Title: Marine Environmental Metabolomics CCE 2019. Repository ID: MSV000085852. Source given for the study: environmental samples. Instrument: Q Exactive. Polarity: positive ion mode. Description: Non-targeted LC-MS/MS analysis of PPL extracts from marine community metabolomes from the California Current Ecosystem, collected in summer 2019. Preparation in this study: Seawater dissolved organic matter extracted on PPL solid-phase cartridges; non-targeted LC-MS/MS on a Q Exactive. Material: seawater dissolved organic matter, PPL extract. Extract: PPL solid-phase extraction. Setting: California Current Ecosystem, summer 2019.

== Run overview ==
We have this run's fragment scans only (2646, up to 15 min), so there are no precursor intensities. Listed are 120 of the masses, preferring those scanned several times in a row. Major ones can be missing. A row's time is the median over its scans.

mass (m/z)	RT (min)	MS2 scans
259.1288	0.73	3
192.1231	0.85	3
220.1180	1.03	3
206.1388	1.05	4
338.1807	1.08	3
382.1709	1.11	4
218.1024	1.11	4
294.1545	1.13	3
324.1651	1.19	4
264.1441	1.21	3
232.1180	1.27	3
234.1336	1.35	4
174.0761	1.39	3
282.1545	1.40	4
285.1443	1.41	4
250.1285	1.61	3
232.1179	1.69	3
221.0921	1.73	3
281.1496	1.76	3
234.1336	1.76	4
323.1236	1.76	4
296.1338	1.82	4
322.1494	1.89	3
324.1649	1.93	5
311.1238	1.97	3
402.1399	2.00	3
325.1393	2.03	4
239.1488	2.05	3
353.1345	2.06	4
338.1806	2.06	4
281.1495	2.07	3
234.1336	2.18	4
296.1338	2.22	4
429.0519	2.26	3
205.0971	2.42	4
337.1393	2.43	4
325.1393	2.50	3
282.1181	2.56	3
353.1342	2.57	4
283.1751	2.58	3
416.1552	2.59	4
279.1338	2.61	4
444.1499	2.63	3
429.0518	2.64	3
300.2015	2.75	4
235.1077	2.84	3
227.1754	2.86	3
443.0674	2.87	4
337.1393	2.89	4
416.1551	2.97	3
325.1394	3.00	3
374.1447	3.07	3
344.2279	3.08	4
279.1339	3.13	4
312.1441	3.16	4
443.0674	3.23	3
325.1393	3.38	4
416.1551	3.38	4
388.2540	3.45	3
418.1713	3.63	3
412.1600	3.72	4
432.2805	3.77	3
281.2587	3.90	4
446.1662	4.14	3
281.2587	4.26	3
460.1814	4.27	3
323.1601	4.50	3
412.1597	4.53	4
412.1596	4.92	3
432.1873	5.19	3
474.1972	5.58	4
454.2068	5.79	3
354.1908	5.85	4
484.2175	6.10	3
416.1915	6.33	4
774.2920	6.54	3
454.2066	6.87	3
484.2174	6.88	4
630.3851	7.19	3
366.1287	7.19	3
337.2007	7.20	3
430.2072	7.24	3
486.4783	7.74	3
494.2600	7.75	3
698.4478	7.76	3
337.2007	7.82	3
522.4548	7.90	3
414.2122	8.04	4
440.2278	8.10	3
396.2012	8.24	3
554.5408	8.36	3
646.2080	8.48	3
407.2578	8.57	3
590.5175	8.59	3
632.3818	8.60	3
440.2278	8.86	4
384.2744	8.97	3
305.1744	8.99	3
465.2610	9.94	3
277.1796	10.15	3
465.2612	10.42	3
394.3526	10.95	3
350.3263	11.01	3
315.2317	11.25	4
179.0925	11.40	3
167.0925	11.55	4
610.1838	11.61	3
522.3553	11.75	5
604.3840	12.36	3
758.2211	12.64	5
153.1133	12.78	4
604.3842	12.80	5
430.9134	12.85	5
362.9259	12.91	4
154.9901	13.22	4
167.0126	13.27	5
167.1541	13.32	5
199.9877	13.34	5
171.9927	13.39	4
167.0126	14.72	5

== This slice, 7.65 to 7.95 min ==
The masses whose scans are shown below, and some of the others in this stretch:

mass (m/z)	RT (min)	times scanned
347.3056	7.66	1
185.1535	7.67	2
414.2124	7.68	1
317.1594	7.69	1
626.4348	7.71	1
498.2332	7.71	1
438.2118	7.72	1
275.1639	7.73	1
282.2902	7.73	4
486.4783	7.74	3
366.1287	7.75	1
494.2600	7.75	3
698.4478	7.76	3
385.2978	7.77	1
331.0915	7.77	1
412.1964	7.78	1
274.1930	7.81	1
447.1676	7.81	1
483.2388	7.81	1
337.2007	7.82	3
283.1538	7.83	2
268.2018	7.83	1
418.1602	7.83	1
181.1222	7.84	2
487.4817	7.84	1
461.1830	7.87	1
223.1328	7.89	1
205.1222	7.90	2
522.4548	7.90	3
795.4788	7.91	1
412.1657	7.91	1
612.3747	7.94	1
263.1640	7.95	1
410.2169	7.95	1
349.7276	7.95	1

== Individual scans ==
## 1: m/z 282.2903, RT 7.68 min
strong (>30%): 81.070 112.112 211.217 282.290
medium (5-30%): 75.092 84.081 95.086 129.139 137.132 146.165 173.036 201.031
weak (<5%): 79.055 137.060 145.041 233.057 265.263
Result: Assigned product ions: 211.217 C13H27N2+, 129.139 C7H17N2+, 112.112 C7H14N+, 81.070 C6H9+. The ion is C17H36N3+. Confidence 1.00.

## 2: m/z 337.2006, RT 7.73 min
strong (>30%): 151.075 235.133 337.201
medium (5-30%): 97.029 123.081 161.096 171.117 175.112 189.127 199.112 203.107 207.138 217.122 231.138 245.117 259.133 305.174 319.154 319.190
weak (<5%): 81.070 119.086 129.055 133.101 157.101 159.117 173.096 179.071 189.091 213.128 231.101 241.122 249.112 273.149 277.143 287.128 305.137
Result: The ion is C19H29O5+. Confidence 1.00.

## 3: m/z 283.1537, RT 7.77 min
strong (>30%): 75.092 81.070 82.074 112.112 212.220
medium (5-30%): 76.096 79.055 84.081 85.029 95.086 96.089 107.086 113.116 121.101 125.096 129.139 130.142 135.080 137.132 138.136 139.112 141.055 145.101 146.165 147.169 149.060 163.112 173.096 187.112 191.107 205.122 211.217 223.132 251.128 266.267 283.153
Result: Precursor loses C6H10O5 to 121.101. Ion C15H23O5+, likely [M+H]+ of C15H22O5; structure open.

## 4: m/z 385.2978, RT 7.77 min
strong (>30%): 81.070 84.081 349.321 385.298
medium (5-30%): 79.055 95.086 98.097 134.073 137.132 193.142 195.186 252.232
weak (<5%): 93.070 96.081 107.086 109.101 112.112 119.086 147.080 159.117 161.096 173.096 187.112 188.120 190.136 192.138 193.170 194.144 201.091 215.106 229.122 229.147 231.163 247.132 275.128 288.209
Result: Precursor loses HCl to 349.321. Low-mass fragments fit 137.132 C10H17+, 98.097 C6H12N+, 95.086 C7H11+, 84.081 C5H10N+, 81.070 C6H9+. Often a marker: 84.081 (lysine or pipecolate immonium); isomers are possible. No confident formula. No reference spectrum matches.

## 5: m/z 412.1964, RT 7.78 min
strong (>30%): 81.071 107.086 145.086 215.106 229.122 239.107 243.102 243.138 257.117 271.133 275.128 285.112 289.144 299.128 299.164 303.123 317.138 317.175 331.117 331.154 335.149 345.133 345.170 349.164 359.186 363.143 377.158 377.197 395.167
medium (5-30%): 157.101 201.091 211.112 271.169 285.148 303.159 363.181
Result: Fragments: 317.138 C18H21O5+, 145.086 C7H13O3+. Ion C20H30NO8+, likely [M+NH4]+ of C20H26O8; structure open. Confidence 0.97.

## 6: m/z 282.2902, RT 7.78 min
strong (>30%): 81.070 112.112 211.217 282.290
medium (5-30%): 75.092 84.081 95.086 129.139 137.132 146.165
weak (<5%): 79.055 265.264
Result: The ion is C17H36N3+. Confidence 1.00.

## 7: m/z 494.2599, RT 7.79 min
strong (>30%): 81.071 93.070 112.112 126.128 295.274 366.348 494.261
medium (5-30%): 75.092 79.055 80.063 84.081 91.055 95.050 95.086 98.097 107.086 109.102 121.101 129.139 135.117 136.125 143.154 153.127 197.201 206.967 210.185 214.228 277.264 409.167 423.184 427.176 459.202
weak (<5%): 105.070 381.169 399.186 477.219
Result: Low-mass fragments fit 135.117 C10H15+, 126.128 C8H16N+, 112.112 C7H14N+, 93.070 C7H9+, 81.071 C6H9+. No confident formula. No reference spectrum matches.

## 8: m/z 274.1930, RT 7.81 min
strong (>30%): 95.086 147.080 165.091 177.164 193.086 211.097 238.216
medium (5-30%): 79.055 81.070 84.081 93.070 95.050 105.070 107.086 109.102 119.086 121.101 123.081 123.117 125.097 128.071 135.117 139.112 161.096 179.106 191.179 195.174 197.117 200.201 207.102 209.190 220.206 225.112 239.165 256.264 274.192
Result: Precursor loses HCl to 238.216. Low-mass fragments fit 147.080 C10H11O+, 135.117 C10H15+, 121.101 C9H13+, 107.086 C8H11+, 95.086 C7H11+. No confident formula. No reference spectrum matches.

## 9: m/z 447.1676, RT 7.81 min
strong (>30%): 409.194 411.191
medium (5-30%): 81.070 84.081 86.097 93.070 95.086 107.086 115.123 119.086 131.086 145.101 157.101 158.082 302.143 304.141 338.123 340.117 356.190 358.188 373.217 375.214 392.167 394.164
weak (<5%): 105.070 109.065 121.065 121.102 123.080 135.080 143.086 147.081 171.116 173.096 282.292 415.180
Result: Precursor loses HCl to 411.191. Low-mass fragments fit 115.123 C6H15N2+, 93.070 C7H9+, 86.097 C5H12N+, 84.081 C5H10N+, 81.070 C6H9+. Often a marker: 84.081 (lysine or pipecolate immonium); isomers are possible. No confident formula. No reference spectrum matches.

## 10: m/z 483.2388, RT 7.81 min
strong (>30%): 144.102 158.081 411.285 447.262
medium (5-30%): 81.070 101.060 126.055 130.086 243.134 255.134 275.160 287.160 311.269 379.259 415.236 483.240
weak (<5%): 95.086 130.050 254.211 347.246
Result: Low-mass fragments fit 158.081 C7H12NO3+, 144.102 C7H14NO2+, 126.055 C6H8NO2+, 101.060 C5H9O2+, 81.070 C6H9+. No confident formula. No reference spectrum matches.

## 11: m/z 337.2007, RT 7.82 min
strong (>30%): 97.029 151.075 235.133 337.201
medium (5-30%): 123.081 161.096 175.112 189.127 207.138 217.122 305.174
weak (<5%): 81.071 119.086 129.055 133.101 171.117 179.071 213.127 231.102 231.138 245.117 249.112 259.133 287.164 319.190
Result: Fragments: 235.133 C14H19O3+, 207.138 C13H19O2+, 151.075 C9H11O2+, 97.029 C5H5O2+. Ion C19H29O5+, likely [M+H]+ of C19H28O5; structure open. Confidence 0.83.

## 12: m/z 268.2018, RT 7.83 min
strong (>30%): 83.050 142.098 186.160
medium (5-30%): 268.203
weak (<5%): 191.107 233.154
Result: Assigned product ions: 186.160 C9H20N3O+, 142.098 C6H12N3O+, 83.050 C5H7O+. Ion formula probably C14H26N3O2+. Confidence 0.88.

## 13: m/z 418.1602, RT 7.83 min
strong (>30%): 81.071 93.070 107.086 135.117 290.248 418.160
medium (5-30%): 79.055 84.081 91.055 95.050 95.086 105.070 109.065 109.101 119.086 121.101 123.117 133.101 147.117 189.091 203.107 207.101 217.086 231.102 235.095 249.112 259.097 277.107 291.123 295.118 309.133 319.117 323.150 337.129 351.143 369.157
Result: Low-mass fragments fit 135.117 C10H15+, 107.086 C8H11+, 93.070 C7H9+, 84.081 C5H10N+, 81.071 C6H9+. Often a marker: 84.081 (lysine or pipecolate immonium); isomers are possible. No confident formula. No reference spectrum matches.

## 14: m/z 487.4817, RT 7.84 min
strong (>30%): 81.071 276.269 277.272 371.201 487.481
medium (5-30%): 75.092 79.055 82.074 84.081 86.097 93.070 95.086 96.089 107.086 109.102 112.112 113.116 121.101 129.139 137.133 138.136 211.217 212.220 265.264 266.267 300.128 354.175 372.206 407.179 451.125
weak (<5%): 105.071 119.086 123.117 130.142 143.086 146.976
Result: Ion C32H60N3+, likely [M+H]+ of C32H59N3; structure open. The selected precursor is its M+1 isotope peak. Confidence 0.73.

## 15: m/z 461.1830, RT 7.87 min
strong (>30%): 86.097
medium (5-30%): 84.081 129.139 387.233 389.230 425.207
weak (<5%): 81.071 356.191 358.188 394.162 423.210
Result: Precursor loses HCl to 425.207. Low-mass fragments fit 129.139 C7H17N2+, 86.097 C5H12N+, 84.081 C5H10N+. Often a marker: 86.097 (leucine or isoleucine immonium), 84.081 (lysine or pipecolate immonium); isomers are possible. No confident formula. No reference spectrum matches.

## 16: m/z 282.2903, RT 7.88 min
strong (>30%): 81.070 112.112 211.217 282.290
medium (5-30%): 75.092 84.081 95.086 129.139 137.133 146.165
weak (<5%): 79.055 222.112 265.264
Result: Assigned product ions: 112.112 C7H14N+, 81.070 C6H9+. Ion C17H36N3+, likely [M+H]+ of C17H35N3; structure open. Confidence 0.99.
Candidates for C17H35N3 [M+H]+, with the chance of each: CC(C)=CCCC(C)=CCNCCCNCCCCN (in silico), p=0.08; CC(C)=CCCC(C)=CCNCCCCNCCCN (in silico), p=0.06; other, p=0.86

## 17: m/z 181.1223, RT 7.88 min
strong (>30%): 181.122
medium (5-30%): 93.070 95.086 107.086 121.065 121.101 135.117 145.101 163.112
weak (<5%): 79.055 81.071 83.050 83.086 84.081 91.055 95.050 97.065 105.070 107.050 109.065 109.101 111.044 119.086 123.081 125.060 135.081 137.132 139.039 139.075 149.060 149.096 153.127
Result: Peaks explained: 163.112 C11H15O+, 135.117 C10H15+, 107.086 C8H11+. Neutral formula C11H16O2 ([M+H]+); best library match Dihydroactinidiolide, SMILES CC1(C)CCCC2(C)OC(=O)C=C12.

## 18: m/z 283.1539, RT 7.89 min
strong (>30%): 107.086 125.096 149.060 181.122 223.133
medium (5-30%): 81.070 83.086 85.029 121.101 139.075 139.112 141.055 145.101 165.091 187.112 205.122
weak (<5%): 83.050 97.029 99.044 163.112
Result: Ion C15H23O5+, likely [M+H]+ of C15H22O5; structure open. Confidence 0.89.

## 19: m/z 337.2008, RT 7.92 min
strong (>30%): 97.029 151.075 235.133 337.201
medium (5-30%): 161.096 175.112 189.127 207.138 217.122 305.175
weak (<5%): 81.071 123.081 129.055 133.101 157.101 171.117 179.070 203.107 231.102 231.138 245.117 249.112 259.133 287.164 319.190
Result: The ion is C19H29O5+. Confidence 1.00.

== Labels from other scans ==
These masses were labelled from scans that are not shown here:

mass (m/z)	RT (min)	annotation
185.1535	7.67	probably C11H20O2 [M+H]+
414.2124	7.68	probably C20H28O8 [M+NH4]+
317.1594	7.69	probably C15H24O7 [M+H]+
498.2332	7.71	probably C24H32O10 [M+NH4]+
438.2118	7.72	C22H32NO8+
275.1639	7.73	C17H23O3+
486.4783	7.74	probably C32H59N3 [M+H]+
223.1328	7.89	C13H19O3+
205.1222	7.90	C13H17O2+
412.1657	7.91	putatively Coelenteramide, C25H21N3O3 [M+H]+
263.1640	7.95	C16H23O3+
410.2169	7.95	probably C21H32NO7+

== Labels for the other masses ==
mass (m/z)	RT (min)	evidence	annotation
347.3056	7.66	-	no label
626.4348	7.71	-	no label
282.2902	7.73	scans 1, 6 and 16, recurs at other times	probably C17H35N3 [M+H]+ (perhaps background, or a peak's tail)
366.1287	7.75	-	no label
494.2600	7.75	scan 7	no label
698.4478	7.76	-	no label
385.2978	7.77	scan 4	no label
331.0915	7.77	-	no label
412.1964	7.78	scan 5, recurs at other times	probably C20H26O8 [M+NH4]+ (perhaps background, or a peak's tail)
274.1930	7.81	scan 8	no label
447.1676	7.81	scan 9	no label
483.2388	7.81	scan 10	no label
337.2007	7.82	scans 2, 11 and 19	probably C19H28O5 [M+H]+
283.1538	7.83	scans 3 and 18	probably C15H22O5 [M+H]+
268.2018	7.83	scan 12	tentatively C14H26N3O2+
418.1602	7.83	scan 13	no label
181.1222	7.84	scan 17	putatively Dihydroactinidiolide, C11H16O2 [M+H]+
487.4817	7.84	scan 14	perhaps an isotope peak of C32H60N3+
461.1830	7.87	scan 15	no label
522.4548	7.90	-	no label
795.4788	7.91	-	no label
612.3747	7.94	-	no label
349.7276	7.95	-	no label